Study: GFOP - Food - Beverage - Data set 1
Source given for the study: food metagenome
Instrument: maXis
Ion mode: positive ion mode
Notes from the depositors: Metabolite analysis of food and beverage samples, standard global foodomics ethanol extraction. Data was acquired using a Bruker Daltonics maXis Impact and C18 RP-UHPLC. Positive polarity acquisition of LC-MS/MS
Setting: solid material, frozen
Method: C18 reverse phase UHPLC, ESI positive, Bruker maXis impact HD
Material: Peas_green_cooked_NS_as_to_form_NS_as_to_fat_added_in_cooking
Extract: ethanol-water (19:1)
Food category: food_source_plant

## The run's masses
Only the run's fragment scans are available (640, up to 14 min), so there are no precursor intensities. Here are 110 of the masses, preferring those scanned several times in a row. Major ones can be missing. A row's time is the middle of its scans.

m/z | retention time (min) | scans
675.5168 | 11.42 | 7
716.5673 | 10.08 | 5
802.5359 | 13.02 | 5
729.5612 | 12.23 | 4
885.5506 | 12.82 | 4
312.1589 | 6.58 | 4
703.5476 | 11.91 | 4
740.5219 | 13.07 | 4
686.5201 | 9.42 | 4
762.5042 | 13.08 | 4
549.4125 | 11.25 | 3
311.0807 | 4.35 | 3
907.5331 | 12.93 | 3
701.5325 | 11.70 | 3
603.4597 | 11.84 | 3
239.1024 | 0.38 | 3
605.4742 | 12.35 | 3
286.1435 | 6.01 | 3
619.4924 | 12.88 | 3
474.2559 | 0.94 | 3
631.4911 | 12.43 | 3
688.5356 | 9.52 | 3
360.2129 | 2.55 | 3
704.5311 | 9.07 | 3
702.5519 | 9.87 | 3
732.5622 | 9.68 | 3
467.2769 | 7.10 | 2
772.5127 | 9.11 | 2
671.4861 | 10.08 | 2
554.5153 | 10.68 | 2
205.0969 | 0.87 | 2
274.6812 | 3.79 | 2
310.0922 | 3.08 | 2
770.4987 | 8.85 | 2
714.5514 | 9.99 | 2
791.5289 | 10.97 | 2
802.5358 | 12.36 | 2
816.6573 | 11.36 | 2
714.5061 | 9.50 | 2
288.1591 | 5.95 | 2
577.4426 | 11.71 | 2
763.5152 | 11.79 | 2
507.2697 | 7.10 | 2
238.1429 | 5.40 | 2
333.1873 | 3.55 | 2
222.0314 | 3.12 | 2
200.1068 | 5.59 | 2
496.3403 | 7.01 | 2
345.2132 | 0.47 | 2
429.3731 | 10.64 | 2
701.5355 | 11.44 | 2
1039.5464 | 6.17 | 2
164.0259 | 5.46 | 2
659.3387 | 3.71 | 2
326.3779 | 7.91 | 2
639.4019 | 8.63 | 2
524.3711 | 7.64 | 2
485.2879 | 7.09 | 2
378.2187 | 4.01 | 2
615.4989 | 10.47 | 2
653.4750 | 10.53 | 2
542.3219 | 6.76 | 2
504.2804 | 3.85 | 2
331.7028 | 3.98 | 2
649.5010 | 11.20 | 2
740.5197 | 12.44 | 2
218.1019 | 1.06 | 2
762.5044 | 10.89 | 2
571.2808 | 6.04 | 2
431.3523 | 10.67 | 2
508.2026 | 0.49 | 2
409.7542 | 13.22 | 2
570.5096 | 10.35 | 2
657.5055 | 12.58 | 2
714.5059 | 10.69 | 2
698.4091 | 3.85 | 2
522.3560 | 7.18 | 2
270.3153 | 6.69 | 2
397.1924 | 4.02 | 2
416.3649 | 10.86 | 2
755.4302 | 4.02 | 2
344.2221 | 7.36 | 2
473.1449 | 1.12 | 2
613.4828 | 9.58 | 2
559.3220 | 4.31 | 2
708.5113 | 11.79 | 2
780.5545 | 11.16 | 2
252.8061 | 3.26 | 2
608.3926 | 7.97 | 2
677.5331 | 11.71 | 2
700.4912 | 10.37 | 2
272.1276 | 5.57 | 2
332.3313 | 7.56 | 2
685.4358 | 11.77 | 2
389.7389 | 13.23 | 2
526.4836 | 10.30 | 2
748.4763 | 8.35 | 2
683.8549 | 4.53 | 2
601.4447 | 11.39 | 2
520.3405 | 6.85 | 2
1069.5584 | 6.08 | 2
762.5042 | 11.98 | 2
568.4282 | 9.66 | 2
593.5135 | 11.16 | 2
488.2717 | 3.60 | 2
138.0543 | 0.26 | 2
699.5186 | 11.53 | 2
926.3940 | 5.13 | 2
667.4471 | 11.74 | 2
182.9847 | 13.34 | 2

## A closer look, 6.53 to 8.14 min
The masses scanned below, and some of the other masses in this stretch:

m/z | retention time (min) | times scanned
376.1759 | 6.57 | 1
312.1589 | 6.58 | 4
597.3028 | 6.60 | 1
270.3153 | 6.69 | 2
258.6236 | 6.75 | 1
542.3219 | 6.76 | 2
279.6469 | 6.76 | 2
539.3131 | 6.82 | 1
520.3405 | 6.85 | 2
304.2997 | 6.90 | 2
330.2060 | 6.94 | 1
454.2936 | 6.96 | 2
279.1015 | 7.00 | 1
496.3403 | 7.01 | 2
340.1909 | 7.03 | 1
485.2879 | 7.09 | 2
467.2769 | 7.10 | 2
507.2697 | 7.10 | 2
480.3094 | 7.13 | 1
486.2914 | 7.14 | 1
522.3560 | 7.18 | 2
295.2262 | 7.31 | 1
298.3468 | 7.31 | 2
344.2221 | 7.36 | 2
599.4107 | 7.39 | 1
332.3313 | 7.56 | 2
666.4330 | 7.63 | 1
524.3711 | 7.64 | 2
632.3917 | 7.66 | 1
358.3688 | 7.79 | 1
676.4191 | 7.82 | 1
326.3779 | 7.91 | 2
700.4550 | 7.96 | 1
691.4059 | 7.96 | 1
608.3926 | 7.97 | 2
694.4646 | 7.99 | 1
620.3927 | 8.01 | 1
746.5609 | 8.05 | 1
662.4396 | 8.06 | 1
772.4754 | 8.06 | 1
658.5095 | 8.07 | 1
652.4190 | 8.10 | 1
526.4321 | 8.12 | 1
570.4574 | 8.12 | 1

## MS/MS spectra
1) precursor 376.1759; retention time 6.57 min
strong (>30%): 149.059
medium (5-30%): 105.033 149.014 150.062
[M+NH4]+ of C20H22O6: Triethylene glycol dibenzoate, O=C(OCCOCCOCCOC(=O)c1ccccc1)c1ccccc1. (p = 0.97).
Ranked candidates for C20H22O6 [M+NH4]+: Triethylene glycol dibenzoate, O=C(OCCOCCOCCOC(=O)c1ccccc1)c1ccccc1: 97%; something else: 3%
Peaks: m/z 149.059 C9H9O2+ (piece *CCOC(=O)c1ccccc1); m/z 105.033 C7H5O+ benzoyl

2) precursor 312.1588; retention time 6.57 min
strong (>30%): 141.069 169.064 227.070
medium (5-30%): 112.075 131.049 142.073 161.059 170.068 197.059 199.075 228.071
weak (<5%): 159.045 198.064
Ion formula C19H22NO3+; adduct and structure open. (p = 1.00).
Peaks: m/z 227.070 C14H11O3+ (loss of C5H11N); m/z 199.075 C13H11O2+ (loss of C6H11NO); m/z 197.059 C13H9O2+ (loss of C6H13NO); m/z 169.064 C12H9O+ (loss of C7H13NO2); m/z 161.059 C10H9O2+ (loss of C9H13NO); m/z 159.045 C10H7O2+ (loss of C9H15NO); m/z 141.069 C11H9+ (loss of C8H13NO3); m/z 131.049 C9H7O+ (loss of C10H15NO2); m/z 112.075 C6H10NO+

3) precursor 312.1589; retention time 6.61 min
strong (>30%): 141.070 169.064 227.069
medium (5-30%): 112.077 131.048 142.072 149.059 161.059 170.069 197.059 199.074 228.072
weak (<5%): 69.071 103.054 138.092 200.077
Ion formula C19H22NO3+; adduct and structure open. (p = 1.00).
Peaks: m/z 227.069 C14H11O3+ (loss of C5H11N); m/z 199.074 C13H11O2+ (loss of C6H11NO); m/z 197.059 C13H9O2+ (loss of C6H13NO); m/z 169.064 C12H9O+ (loss of C7H13NO2); m/z 161.059 C10H9O2+ (loss of C9H13NO); m/z 149.059 C9H9O2+ (loss of C10H13NO); m/z 141.070 C11H9+ (loss of C8H13NO3); m/z 138.092 C8H12NO+ (loss of C11H10O2); m/z 131.048 C9H7O+ (loss of C10H15NO2); m/z 103.054 C8H7+

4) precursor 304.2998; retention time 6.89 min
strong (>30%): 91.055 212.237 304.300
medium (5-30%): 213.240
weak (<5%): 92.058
Benzododecinium, CCCCCCCCCCCC[N+](C)(C)Cc1ccccc1 or a close isomer (C21H38N, [M]+). (p = 0.96). Likely class: Benzene and substituted derivatives.
Peaks: m/z 304.300 C21H38N+ (precursor); m/z 212.237 C14H30N+ (loss of C7H8); m/z 91.055 C7H7+

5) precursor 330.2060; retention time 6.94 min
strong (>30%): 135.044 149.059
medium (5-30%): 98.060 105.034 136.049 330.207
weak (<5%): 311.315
Ion formula C20H28NO3+; adduct and structure open. (p = 1.00).
Peaks: m/z 330.207 C20H28NO3+ (precursor); m/z 149.059 C9H9O2+ (loss of C11H19NO); m/z 135.044 C8H7O2+ (loss of C12H21NO); m/z 105.034 C7H5O+; m/z 98.060 C5H8NO+

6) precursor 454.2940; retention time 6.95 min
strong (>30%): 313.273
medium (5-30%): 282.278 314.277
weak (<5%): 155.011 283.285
Lipid: LPE 16:0 (C21H44NO7P, [M+H]+).
Peaks: m/z 313.273 C19H37O3+ (loss of C2H8NO4P); m/z 282.278 C18H36NO+ (loss of C3H9O6P)

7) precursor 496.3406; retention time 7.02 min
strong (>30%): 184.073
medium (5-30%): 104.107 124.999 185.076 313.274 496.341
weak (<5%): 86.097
Fragments are those of a lysophosphatidylcholine. Mass fits LPC 16:0, C24H50NO7P, as [M+H]+. Branching and the place of the chain on the backbone are not determined.
Peaks: m/z 496.341 C24H51NO7P+ (precursor); m/z 313.274 C19H37O3+ (loss of C5H14NO4P); m/z 184.073 C5H15NO4P+; m/z 124.999 C2H6O4P+; m/z 104.107 C5H14NO+; m/z 86.097 C5H12N+

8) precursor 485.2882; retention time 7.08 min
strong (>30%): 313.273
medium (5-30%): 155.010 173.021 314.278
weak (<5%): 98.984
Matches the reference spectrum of LPG 16:0: C22H45O9P, ion [M+H]+.
Peaks: m/z 313.273 C19H37O3+ (loss of C3H9O6P); m/z 173.021 C3H10O6P+; m/z 155.010 C3H8O5P+

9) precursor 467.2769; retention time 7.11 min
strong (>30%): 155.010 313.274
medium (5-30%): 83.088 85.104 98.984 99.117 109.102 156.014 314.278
Elutes with scan 8, and together they fit one molecule, C22H45O9P, as [M+H]+ there and [M+H-H2O]+ here. So this ion is probably C22H44O8P+.
Peaks: m/z 313.274 C19H37O3+ (loss of C3H7O5P); m/z 155.010 C3H8O5P+; m/z 109.102 C8H13+; m/z 99.117 C7H15+; m/z 98.984 H4O4P+

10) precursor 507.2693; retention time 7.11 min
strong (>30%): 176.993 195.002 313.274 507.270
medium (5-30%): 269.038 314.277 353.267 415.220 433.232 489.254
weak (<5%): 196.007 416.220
Appears at about the same time as scan 8, and the two masses fit one molecule, C22H45O9P, as [M+H]+ there and [M+Na]+ here. [M+Na]+ of LPG 16:0, C22H45O9P. (p = 0.91).
Peaks: m/z 507.270 C22H45NaO9P+ (precursor); m/z 415.220 C19H37NaO6P+ (loss of C3H8O3); m/z 313.274 C19H37O3+ (loss of C3H8NaO6P); m/z 195.002 C3H9NaO6P+; m/z 176.993 C3H7NaO5P+

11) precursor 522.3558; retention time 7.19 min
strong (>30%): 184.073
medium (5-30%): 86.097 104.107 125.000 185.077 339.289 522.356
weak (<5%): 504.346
Fragments are those of a lysophosphatidylcholine. Mass fits LPC 18:1, C26H52NO7P, as [M+H]+.
Peaks: m/z 522.356 C26H53NO7P+ (precursor); m/z 504.346 C26H51NO6P+ (loss of H2O); m/z 339.289 C21H39O3+ (loss of C5H14NO4P); m/z 184.073 C5H15NO4P+; m/z 125.000 C2H6O4P+; m/z 104.107 C5H14NO+; m/z 86.097 C5H12N+

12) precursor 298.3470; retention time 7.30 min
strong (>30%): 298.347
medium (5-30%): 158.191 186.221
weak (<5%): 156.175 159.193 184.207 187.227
Ion formula C20H44N+; adduct and structure open. (p = 1.00).
Peaks: m/z 298.347 C20H44N+ (precursor); m/z 186.221 C12H28N+ (loss of C8H16); m/z 158.191 C10H24N+ (loss of C10H20); m/z 156.175 C10H22N+ (loss of C10H22)

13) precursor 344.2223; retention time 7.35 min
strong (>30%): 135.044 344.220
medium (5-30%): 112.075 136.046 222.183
C21H29NO3, seen as [M+H]+. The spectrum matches Piperolein B, C1CCCN(C(=O)CCCCCCC=Cc2ccc3c(c2)OCO3)C1 (MSI level 2).
Peaks: m/z 344.220 C21H30NO3+ (precursor); m/z 135.044 C8H7O2+; m/z 112.075 C6H10NO+ (piece *C(=O)N1CCCCC1)

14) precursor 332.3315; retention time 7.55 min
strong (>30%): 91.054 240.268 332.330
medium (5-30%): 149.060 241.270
Ion formula C23H42N+; adduct and structure open. (p = 1.00).
Peaks: m/z 332.330 C23H42N+ (precursor); m/z 240.268 C16H34N+ (loss of C7H8); m/z 91.054 C7H7+

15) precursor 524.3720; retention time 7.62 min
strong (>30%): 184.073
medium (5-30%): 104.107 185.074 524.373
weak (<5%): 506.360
Lipid: LPC 18:0 (C26H54NO7P, [M+H]+).
Peaks: m/z 524.373 C26H55NO7P+ (precursor); m/z 506.360 C26H53NO6P+ (loss of H2O); m/z 184.073 C5H15NO4P+; m/z 104.107 C5H14NO+

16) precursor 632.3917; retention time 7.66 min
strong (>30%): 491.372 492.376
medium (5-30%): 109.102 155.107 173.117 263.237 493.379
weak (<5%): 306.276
Ion formula C32H59NO9P+; adduct and structure open. (p = 0.97). Likely class: Glycerophospholipids.
Peaks: m/z 491.372 C30H51O5+ (loss of C2H8NO4P); m/z 263.237 C18H31O+; m/z 173.117 C9H17O3+; m/z 155.107 C9H15O2+

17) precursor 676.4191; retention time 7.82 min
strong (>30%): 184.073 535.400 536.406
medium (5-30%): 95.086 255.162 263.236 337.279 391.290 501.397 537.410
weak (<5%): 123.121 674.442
Ion formula C34H63NO10P+; adduct and structure open. (p = 0.96).
Peaks: m/z 535.400 C32H55O6+ (loss of C2H8NO4P); m/z 263.236 C18H31O+; m/z 184.073 C5H15NO4P+; m/z 95.086 C7H11+

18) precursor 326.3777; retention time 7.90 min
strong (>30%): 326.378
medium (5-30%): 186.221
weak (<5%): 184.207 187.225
Didecyl-dimethylammonium, CCCCCCCCCC[N+](C)(C)CCCCCCCCCC or a close isomer (C22H48N, [M]+). (p = 0.96). Likely class: Organonitrogen compounds.
Peaks: m/z 326.378 C22H48N+ (precursor); m/z 186.221 C12H28N+ (loss of C10H20)

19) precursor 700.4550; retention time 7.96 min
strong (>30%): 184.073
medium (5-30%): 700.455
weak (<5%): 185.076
Likely the lipid PS O-31:4 (C37H66NO9P, [M+H]+). This scan alone may not settle the call. (p = 0.73).
Peaks: m/z 700.455 C37H67NO9P+ (precursor); m/z 184.073 C5H15NO4P+

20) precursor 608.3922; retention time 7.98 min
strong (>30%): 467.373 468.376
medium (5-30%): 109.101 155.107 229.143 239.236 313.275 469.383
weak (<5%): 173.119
Ion formula C30H59NO9P+; adduct and structure open. (p = 1.00).
Peaks: m/z 467.373 C28H51O5+ (loss of C2H8NO4P); m/z 313.275 C19H37O3+; m/z 239.236 C16H31O+; m/z 229.143 C12H21O4+; m/z 155.107 C9H15O2+; m/z 109.101 C8H13+

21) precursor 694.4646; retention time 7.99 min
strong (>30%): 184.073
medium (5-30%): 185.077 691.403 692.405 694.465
Ion formula C35H69NO10P+; adduct and structure open. (p = 0.99).
Peaks: m/z 694.465 C35H69NO10P+ (precursor); m/z 184.073 C5H15NO4P+

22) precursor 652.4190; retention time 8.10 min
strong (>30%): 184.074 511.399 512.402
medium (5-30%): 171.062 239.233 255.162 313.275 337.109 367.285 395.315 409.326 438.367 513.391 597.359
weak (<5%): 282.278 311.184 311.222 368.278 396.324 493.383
Ion formula C32H63NO10P+; adduct and structure open. (p = 0.93). Likely class: Glycerophospholipids.
Peaks: m/z 513.391 C26H58O7P+ (loss of C6H5NO3); m/z 511.399 C30H55O6+ (loss of C2H8NO4P); m/z 438.367 C23H53NO4P+; m/z 396.324 C20H47NO4P+; m/z 395.315 C24H43O4+; m/z 368.278 C21H38NO4+; m/z 367.285 C22H39O4+; m/z 311.222 C18H31O4+; m/z 311.184 C17H27O5+; m/z 282.278 C18H36NO+; m/z 255.162 C17H21NO+•; m/z 184.074 C5H15NO4P+

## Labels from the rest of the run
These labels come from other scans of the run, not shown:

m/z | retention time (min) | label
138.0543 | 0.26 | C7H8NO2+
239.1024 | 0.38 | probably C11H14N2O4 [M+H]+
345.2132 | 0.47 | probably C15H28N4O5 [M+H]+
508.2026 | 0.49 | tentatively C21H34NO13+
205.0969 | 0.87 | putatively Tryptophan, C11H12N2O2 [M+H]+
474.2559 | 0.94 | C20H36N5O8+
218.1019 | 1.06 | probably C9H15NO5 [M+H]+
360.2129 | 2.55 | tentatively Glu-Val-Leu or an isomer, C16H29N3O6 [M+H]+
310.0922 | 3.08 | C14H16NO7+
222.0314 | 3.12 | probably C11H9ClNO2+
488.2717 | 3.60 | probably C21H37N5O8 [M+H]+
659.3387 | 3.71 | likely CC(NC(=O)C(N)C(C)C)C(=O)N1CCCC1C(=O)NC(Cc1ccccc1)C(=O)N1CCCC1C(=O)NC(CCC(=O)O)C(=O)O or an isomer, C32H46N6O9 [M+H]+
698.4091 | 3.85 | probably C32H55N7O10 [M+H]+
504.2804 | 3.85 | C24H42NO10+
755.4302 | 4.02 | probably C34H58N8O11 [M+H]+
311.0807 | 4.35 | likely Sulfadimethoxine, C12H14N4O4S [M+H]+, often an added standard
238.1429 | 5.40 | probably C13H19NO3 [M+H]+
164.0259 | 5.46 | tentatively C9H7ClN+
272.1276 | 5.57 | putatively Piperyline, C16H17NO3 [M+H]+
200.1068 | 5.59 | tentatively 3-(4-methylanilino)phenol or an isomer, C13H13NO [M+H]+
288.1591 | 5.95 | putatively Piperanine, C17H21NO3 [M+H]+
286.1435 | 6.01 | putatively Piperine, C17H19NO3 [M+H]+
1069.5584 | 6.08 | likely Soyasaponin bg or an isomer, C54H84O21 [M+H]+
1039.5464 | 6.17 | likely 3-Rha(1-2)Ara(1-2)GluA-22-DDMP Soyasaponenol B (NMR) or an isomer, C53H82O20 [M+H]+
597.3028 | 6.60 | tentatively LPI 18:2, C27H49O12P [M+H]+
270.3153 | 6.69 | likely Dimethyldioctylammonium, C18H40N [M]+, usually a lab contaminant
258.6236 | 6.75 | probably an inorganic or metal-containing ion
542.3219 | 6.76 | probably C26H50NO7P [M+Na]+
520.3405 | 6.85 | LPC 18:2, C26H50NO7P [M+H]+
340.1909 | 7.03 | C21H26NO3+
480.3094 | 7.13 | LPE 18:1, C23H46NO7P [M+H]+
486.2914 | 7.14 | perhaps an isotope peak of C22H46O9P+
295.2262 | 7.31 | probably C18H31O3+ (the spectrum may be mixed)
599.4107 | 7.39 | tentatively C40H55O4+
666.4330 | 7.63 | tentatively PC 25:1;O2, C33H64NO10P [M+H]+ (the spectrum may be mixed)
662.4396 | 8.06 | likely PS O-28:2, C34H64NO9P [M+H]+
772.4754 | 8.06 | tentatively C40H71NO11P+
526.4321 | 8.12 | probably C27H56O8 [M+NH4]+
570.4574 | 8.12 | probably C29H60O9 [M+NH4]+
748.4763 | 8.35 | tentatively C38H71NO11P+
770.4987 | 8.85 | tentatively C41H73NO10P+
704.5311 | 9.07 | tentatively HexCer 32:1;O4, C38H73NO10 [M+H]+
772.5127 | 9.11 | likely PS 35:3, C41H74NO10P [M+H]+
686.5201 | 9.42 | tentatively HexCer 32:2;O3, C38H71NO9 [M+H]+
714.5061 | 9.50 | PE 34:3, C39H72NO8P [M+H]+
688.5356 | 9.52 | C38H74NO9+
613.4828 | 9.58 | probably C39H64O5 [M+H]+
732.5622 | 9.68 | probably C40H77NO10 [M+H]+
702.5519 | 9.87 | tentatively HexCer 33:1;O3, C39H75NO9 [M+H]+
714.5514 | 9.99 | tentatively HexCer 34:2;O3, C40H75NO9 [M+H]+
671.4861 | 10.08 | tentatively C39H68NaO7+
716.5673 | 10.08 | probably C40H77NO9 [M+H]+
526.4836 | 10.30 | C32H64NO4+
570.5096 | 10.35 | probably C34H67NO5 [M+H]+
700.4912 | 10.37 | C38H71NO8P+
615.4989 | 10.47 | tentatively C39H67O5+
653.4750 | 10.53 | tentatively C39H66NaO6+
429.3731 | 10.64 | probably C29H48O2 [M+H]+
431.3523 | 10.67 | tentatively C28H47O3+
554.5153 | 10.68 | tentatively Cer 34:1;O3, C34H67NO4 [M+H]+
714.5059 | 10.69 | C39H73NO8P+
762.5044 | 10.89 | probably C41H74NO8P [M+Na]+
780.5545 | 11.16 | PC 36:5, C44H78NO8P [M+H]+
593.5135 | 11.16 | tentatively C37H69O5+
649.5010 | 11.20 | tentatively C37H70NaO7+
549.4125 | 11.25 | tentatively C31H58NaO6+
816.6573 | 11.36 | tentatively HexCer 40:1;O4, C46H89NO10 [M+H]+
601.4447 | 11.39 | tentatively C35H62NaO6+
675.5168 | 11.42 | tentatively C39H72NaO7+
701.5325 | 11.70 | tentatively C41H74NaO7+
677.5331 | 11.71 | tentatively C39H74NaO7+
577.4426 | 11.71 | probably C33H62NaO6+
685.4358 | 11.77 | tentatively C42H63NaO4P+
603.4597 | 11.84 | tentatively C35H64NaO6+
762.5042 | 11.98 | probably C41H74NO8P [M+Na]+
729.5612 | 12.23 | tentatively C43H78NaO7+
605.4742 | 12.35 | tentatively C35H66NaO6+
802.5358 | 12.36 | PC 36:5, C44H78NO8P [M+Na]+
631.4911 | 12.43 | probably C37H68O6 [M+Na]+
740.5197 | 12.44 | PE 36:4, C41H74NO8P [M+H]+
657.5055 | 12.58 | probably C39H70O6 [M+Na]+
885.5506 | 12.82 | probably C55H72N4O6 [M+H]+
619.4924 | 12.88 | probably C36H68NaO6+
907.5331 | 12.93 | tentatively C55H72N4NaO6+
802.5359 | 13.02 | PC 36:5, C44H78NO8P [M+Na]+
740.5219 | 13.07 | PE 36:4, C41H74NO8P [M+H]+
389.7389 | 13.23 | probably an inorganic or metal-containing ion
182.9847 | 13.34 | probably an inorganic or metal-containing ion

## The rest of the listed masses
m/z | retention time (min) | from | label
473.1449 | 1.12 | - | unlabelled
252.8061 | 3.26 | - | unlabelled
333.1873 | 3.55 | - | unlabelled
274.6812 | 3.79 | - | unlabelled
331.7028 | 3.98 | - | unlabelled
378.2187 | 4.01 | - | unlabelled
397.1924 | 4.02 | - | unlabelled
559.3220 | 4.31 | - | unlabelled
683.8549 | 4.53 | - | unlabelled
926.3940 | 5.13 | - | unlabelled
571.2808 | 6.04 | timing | probably [2M+H]+ of the molecule that gives 286.1435 (putatively Piperine)
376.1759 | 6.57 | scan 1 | Triethylene glycol dibenzoate, C20H22O6 [M+NH4]+, usually a lab contaminant
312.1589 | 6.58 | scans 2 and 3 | C19H22NO3+
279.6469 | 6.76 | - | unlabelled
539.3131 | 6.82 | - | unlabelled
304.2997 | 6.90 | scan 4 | Benzododecinium or an isomer, C21H38N [M]+, usually a lab contaminant
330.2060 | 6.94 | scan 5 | C20H28NO3+
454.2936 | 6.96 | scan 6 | LPE 16:0, C21H44NO7P [M+H]+
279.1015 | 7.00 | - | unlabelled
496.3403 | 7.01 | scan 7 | LPC 16:0, C24H50NO7P [M+H]+
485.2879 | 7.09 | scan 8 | putatively LPG 16:0, C22H45O9P [M+H]+
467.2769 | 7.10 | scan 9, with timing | probably [M+H-H2O]+ of the molecule that gives 485.2879 (putatively LPG 16:0)
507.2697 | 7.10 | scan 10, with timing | probably [M+Na]+ of the molecule that gives 485.2879 (putatively LPG 16:0)
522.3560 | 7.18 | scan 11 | LPC 18:1, C26H52NO7P [M+H]+
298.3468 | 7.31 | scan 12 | C20H44N+
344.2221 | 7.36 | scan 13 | putatively Piperolein B, C21H29NO3 [M+H]+
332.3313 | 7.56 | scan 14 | C23H42N+
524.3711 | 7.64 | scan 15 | LPC 18:0, C26H54NO7P [M+H]+
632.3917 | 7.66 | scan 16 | C32H59NO9P+
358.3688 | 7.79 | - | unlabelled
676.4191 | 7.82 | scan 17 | C34H63NO10P+
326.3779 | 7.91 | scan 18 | Didecyl-dimethylammonium or an isomer, C22H48N [M]+, usually a lab contaminant
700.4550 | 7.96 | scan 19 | likely PS O-31:4, C37H66NO9P [M+H]+
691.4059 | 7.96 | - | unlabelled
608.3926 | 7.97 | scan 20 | C30H59NO9P+
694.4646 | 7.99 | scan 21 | C35H69NO10P+
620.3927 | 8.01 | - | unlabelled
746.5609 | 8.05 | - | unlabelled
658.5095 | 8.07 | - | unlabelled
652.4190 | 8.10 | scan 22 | C32H63NO10P+
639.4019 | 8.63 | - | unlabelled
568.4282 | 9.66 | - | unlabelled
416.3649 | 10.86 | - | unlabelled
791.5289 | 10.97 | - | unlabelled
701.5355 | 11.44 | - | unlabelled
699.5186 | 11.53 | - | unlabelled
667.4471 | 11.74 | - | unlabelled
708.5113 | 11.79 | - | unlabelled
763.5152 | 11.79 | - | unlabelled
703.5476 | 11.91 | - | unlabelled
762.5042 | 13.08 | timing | probably [M+Na]+ of the molecule that gives 740.5219 (PE 36:4)
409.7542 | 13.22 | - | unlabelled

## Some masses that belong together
- At 6.01 min, 2 masses probably come from one molecule, putatively Piperine (C17H19NO3): 286.1435 [M+H]+ and 571.2808 [2M+H]+.
- At 7.09 min, 3 masses probably come from one molecule, putatively LPG 16:0 (C22H45O9P): 485.2879 [M+H]+, 507.2697 [M+Na]+ and 467.2769 [M+H-H2O]+.
- At 13.07 min, 2 masses probably come from one molecule, PE 36:4 (C41H74NO8P): 740.5219 [M+H]+ and 762.5042 [M+Na]+.